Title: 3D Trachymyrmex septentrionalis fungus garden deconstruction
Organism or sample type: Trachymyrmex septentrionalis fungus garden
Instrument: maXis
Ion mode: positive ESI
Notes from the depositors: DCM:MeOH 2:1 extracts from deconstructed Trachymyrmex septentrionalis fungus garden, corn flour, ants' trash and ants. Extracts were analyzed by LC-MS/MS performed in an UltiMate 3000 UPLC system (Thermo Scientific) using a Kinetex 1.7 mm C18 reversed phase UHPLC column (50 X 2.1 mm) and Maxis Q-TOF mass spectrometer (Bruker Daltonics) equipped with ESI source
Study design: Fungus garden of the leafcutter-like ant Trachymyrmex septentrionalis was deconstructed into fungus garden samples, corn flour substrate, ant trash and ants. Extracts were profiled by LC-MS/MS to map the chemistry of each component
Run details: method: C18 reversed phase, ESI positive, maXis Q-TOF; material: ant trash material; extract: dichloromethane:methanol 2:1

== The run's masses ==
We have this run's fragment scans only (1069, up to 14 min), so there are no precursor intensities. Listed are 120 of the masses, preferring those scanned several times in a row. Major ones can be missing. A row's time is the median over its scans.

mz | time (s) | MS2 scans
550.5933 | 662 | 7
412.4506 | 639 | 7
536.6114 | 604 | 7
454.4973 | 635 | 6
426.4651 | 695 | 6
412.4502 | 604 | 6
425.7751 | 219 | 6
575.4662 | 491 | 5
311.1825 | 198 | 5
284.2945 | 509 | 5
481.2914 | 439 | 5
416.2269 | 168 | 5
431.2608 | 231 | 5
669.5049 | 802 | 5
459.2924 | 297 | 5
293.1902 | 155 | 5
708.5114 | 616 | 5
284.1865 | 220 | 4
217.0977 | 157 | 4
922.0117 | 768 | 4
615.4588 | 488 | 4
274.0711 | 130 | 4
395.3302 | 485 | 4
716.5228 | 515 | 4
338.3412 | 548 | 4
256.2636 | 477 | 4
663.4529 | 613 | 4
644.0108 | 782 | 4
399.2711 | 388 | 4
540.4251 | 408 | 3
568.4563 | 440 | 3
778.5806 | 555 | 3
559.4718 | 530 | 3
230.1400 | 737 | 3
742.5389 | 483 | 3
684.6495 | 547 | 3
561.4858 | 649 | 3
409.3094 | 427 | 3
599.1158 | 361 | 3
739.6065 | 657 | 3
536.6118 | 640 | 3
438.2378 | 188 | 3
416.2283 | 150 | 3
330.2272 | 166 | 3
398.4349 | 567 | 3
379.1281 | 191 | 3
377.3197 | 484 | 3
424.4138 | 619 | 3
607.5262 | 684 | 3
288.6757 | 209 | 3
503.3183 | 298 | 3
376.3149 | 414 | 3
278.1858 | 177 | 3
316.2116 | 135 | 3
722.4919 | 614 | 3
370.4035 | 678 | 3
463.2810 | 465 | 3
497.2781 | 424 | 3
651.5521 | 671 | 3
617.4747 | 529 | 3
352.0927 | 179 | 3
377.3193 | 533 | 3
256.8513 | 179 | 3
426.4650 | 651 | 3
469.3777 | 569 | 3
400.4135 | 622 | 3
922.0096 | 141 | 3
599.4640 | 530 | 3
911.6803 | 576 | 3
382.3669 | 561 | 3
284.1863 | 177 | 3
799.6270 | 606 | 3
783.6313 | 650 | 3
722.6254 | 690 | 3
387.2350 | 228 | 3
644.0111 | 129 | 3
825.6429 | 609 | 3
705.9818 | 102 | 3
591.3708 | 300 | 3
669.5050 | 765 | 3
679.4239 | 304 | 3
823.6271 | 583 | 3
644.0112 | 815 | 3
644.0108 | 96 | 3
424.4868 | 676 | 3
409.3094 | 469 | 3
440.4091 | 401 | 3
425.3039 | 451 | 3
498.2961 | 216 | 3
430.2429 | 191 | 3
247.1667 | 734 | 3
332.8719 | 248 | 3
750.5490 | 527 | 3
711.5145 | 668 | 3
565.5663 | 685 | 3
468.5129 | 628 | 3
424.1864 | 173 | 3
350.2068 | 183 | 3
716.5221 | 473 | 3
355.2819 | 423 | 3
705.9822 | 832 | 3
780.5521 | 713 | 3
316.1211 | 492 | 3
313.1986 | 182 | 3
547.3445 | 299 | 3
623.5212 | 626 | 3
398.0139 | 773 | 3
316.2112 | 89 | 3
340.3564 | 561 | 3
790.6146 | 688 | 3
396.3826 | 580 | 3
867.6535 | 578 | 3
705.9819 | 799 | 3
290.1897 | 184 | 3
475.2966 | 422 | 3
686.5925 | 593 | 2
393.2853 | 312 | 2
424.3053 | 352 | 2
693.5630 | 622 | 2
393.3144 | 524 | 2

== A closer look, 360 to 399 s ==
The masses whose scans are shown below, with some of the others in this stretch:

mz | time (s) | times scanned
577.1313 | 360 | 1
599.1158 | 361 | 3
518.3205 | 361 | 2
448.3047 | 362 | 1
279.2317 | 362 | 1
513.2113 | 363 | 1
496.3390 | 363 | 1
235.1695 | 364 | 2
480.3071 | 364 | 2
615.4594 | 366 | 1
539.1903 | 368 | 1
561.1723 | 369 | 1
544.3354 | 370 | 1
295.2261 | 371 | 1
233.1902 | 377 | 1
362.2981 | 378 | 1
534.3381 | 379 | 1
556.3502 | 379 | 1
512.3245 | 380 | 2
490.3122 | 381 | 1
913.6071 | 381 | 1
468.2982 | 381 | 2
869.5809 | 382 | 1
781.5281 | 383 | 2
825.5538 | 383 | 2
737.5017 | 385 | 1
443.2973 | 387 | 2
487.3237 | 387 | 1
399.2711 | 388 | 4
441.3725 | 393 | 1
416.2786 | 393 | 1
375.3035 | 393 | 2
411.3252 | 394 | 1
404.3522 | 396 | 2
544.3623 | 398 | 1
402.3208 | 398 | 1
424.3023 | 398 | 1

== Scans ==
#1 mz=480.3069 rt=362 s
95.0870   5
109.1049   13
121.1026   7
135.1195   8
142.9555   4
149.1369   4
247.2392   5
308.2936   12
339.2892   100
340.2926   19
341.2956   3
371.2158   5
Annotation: LPE 18:1, C23H46NO7P, [M+H]+; lysophosphatidylethanolamine by its class-specific fragments. The chain is known only by its carbons and double bonds.
Assigned peaks:
  m/z 308.2936 C20H38NO+
  m/z 339.2892 C21H39O3+

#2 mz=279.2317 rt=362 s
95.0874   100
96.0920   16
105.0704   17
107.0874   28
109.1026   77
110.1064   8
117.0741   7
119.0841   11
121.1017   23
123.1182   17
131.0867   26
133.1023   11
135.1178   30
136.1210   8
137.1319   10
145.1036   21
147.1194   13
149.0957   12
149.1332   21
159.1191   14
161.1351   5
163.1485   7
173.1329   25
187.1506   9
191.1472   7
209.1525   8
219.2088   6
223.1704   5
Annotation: The ion is C18H31O2+. This scan alone may not settle the call.

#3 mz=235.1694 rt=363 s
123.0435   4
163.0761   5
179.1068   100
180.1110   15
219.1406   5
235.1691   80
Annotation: Tentatively 3,5-Ditert-butyl-4-hydroxybenzaldehyde, CC(C)(C)c1cc(C=O)cc(C(C)(C)C)c1O (C15H22O2, [M+H]+). This scan alone may not settle the call. (p = 0.68).
Chance of each structure for C15H22O2 [M+H]+:
  3,5-Ditert-butyl-4-hydroxybenzaldehyde, CC(C)(C)c1cc(C=O)cc(C(C)(C)C)c1O (0.68)
  3,5-Di-tert-butylsalicylaldehyde, CC(C)(C)c1cc(C=O)c(O)c(C(C)(C)C)c1 (0.17)
  something else (0.15)
Assigned peaks:
  m/z 123.0435 C7H7O2+
  m/z 163.0761 C10H11O2+
  m/z 179.1068 C11H15O2+
  m/z 235.1691 C15H23O2+ (precursor)

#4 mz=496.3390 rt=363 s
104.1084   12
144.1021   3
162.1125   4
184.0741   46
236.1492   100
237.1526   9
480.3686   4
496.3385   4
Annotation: [M+H]+ of LPC 16:0, C24H50NO7P (rule-based lipid annotation). Branching and the place of the chain on the backbone are not determined.
Assigned peaks:
  m/z 184.0741 C5H15NO4P+
  m/z 496.3385 C24H51NO7P+ (precursor)

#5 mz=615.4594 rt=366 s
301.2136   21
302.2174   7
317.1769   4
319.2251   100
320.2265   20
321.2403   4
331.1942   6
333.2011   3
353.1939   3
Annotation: The ion is C36H64NaO6+. (p = 0.96). Class: Fatty Acyls.
Assigned peaks:
  m/z 301.2136 C18H30NaO2+

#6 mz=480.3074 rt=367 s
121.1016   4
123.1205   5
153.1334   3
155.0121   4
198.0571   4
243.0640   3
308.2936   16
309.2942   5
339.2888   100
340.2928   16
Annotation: lysophosphatidylethanolamine; LPE 18:1; C23H46NO7P; [M+H]+. The chain is known only by its carbons and double bonds.
Assigned peaks:
  m/z 121.1016 C9H13+
  m/z 308.2936 C20H38NO+
  m/z 339.2888 C21H39O3+

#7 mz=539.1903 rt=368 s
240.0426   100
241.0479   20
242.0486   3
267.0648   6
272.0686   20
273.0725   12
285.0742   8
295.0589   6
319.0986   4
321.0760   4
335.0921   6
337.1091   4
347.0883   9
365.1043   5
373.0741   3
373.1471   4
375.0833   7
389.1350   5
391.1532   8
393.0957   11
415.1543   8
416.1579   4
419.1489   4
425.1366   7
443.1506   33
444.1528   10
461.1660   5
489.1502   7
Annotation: Likely formula C29H30O10 ([M+H]+, ion C29H31O10+). (p = 0.83).
Chance of each structure for C29H30O10 [M+H]+:
  Bisorbicillchaetone A, CC=CCCC(=O)C1=C(O)C2(C)C(=O)C(C)(O)C1C1C2c2oc3cc(C)cc(O)c3c(=O)c2C1(O)C(=O)OC (0.16)
  something else (0.84)
Assigned peaks:
  m/z 240.0426 C14H8O4+•
  m/z 267.0648 C16H11O4+
  m/z 272.0686 C15H12O5+•
  m/z 285.0742 C16H13O5+
  m/z 295.0589 C17H11O5+
  m/z 321.0760 C19H13O5+
  m/z 335.0921 C20H15O5+
  m/z 365.1043 C21H17O6+
  m/z 373.1471 C17H25O9+
  m/z 391.1532 C24H23O5+
  m/z 393.0957 C22H17O7+
  m/z 415.1543 C26H23O5+
  m/z 425.1366 C27H21O5+
  m/z 443.1506 C27H23O6+

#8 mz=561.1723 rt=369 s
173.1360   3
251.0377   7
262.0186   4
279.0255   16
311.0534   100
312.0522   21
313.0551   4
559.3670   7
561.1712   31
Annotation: Comes out with scan 7, and the two masses fit one molecule, C29H30O10, as [M+H]+ there and [M+Na]+ here. That would make the ion C29H30NaO10+.
Assigned peaks:
  m/z 251.0377 C6H12NaO9+
  m/z 279.0255 C14H8NaO5+
  m/z 561.1712 C29H30NaO10+ (precursor)

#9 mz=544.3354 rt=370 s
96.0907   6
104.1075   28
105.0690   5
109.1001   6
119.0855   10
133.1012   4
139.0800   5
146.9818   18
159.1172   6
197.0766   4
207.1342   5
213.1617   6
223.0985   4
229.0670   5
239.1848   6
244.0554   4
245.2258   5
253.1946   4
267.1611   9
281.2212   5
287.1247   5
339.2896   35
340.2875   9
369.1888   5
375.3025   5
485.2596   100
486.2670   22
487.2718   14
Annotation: Best ion formula, uncertain: C26H52NNaO7P+.

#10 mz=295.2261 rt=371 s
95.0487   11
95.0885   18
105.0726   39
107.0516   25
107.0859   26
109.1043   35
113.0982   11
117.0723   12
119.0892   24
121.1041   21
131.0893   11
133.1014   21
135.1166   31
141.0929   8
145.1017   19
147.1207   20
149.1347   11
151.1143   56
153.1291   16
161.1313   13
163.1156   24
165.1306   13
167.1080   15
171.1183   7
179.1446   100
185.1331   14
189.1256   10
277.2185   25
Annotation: The ion is C18H31O3+. This scan alone may not settle the call. Some main peaks are unassigned, so the spectrum may be mixed.

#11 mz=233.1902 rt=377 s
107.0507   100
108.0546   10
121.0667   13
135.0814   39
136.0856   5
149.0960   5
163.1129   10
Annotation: Best ion formula, uncertain: C16H25O+. This spectrum alone may not be enough to confirm it. Some main peaks are unassigned, so the spectrum may be mixed.

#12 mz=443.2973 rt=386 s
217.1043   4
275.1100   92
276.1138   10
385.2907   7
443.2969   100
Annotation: Likely formula C22H44O7 ([M+Na]+, ion C22H44NaO7+). (p = 0.99).
Assigned peaks:
  m/z 217.1043 C8H18NaO5+
  m/z 275.1100 C10H20NaO7+
  m/z 385.2907 C20H42NaO5+
  m/z 443.2969 C22H44NaO7+ (precursor)

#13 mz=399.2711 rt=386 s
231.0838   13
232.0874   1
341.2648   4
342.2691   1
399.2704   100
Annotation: Likely formula C20H40O6 ([M+Na]+, ion C20H40NaO6+). (p = 0.92). Class: Carboxylic acids and derivatives.
Chance of each structure for C20H40O6 [M+Na]+:
  2-[2-[2-(2-dodecoxyethoxy)ethoxy]ethoxy]acetic acid, CCCCCCCCCCCCOCCOCCOCCOCC(=O)O (0.12)
  something else (0.88)
Assigned peaks:
  m/z 231.0838 C8H16NaO6+
  m/z 341.2648 C18H38NaO4+
  m/z 399.2704 C20H40NaO6+ (precursor)

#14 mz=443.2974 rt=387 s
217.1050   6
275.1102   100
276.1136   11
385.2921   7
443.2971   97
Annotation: Likely formula C22H44O7 ([M+Na]+, ion C22H44NaO7+). (p = 0.99).
Assigned peaks:
  m/z 217.1050 C8H18NaO5+
  m/z 275.1102 C10H20NaO7+
  m/z 385.2921 C20H42NaO5+
  m/z 443.2971 C22H44NaO7+ (precursor)

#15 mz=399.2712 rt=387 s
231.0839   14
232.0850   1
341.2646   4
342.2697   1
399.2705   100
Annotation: Likely formula C20H40O6 ([M+Na]+, ion C20H40NaO6+). (p = 0.92). Class: Carboxylic acids and derivatives.
Chance of each structure for C20H40O6 [M+Na]+:
  2-[2-[2-(2-dodecoxyethoxy)ethoxy]ethoxy]acetic acid, CCCCCCCCCCCCOCCOCCOCCOCC(=O)O (0.12)
  something else (0.88)
Assigned peaks:
  m/z 231.0839 C8H16NaO6+
  m/z 341.2646 C18H38NaO4+
  m/z 399.2705 C20H40NaO6+ (precursor)

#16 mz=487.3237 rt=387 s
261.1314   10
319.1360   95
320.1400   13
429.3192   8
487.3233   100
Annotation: Likely formula C24H48O8 ([M+Na]+, ion C24H48NaO8+). (p = 0.99).
Chance of each structure for C24H48O8 [M+Na]+:
  3,6,9,12,15,18-Hexaoxatriacontanoic acid, CCCCCCCCCCCCOCCOCCOCCOCCOCCOCC(=O)O (0.12)
  CCCCCCCCCCCCOC(=O)COCCOCCOCCOCCOCCO (in silico) (0.05)
  something else (0.83)
Assigned peaks:
  m/z 261.1314 C10H22NaO6+
  m/z 319.1360 C12H24NaO8+
  m/z 487.3233 C24H48NaO8+ (precursor)

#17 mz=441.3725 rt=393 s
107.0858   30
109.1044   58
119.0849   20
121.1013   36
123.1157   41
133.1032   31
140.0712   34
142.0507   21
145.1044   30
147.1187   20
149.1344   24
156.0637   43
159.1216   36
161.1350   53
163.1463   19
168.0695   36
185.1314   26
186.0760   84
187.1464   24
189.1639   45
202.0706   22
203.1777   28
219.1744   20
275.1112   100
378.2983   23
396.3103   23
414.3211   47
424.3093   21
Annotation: Low-mass fragments fit 142.0507 C6H8NO3+, 140.0712 C7H10NO2+, 121.1013 C9H13+, 119.0849 C9H11+, 107.0858 C8H11+. Formula: undetermined. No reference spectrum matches.

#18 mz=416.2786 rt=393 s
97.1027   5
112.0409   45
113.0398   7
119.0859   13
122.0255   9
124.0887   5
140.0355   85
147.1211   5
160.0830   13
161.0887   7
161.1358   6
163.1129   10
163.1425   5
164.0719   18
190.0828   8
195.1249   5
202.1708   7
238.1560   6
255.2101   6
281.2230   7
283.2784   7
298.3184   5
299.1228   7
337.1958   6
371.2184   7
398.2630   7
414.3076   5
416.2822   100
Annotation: Low-mass fragments fit 163.1129 C11H15O+, 119.0859 C9H11+. Formula: undetermined. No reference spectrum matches.

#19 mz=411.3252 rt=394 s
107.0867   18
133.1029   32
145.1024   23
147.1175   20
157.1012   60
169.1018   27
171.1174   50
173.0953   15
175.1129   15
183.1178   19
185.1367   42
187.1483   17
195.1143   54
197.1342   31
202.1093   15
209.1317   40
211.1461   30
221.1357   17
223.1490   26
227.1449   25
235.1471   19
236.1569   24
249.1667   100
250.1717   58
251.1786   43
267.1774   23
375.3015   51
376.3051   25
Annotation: Best ion formula, uncertain: C28H43O2+. This scan alone may not settle the call.

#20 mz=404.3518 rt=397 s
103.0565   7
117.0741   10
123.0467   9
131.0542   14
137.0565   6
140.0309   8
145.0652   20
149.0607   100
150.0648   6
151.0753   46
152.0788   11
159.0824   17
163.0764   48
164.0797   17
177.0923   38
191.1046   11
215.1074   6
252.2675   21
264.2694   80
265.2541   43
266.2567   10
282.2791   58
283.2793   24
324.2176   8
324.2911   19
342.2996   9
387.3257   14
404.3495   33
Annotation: Tentatively 2-(octadecylamino)-2-phenylacetic acid, CCCCCCCCCCCCCCCCCCNC(C(=O)O)c1ccccc1 or a related isomer (C26H45NO2, [M+H]+). (p = 0.58).
Chance of each structure for C26H45NO2 [M+H]+:
  2-(octadecylamino)-2-phenylacetic acid, CCCCCCCCCCCCCCCCCCNC(C(=O)O)c1ccccc1 (0.18)
  something else (0.82)
Assigned peaks:
  m/z 145.0652 C10H9O+
  m/z 149.0607 C9H9O2+
  m/z 151.0753 C9H11O2+
  m/z 163.0764 C10H11O2+
  m/z 252.2675 C17H34N+
  m/z 264.2694 C18H34N+
  m/z 265.2541 C18H33O+
  m/z 282.2791 C18H36NO+
  m/z 324.2911 C20H38NO2+
  m/z 387.3257 C26H43O2+
  m/z 404.3495 C26H46NO2+ (precursor)

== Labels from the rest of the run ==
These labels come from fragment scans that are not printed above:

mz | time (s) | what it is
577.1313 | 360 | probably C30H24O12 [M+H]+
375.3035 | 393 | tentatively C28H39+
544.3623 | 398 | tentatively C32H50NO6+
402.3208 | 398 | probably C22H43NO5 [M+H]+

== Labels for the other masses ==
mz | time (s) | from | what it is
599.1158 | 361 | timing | probably [M+Na]+ of the molecule that gives 577.1313 (C30H24O12)
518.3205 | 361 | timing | probably [M+Na]+ of the molecule that gives 496.3390 (LPC 16:0)
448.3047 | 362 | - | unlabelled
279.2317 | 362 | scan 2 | probably C18H31O2+
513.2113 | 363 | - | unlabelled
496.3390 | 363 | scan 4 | LPC 16:0, C24H50NO7P [M+H]+
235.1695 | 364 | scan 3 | tentatively 3,5-Ditert-butyl-4-hydroxybenzaldehyde, C15H22O2 [M+H]+, usually a lab contaminant
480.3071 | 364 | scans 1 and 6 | LPE 18:1, C23H46NO7P [M+H]+
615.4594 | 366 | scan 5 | C36H64NaO6+
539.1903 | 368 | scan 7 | probably C29H30O10 [M+H]+
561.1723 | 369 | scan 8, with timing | probably [M+Na]+ of the molecule that gives 539.1903 (C29H30O10)
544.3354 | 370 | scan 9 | tentatively C26H52NNaO7P+
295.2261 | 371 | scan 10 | probably C18H31O3+ (the spectrum may be mixed)
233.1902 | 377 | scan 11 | tentatively C16H25O+ (the spectrum may be mixed)
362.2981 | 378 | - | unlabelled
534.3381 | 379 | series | likely an ethoxylated polymer, one of a series with steps of C2H4O
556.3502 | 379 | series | likely an ethoxylated polymer, one of a series with steps of C2H4O
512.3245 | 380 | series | likely an ethoxylated polymer, one of a series with steps of C2H4O
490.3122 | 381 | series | likely an ethoxylated polymer, one of a series with steps of C2H4O
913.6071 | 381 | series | likely an ethoxylated polymer, one of a series with steps of C2H4O
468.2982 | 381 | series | likely an ethoxylated polymer, one of a series with steps of C2H4O
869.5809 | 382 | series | likely an ethoxylated polymer, one of a series with steps of C2H4O
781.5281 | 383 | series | likely an ethoxylated polymer, one of a series with steps of C2H4O
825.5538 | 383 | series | likely an ethoxylated polymer, one of a series with steps of C2H4O
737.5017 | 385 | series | likely an ethoxylated polymer, one of a series with steps of C2H4O
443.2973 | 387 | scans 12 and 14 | probably C22H44O7 [M+Na]+
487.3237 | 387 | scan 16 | probably C24H48O8 [M+Na]+
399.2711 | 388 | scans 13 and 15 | probably C20H40O6 [M+Na]+
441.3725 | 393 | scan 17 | unlabelled
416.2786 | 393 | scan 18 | unlabelled
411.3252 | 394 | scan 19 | tentatively C28H43O2+
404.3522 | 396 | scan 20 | tentatively 2-(octadecylamino)-2-phenylacetic acid or an isomer, C26H45NO2 [M+H]+
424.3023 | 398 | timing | probably [M+Na]+ of the molecule that gives 402.3208 (C22H43NO5)

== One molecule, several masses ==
- At 360 s, 2 masses probably come from one molecule, C30H24O12: 577.1313 [M+H]+ and 599.1158 [M+Na]+.
- At 363 s, 2 masses probably come from one molecule, LPC 16:0 (C24H50NO7P): 496.3390 [M+H]+ and 518.3205 [M+Na]+.
- At 368 s, 2 masses probably come from one molecule, C29H30O10: 539.1903 [M+H]+ and 561.1723 [M+Na]+.
- At 398 s, 2 masses probably come from one molecule, C22H43NO5: 402.3208 [M+H]+ and 424.3023 [M+Na]+.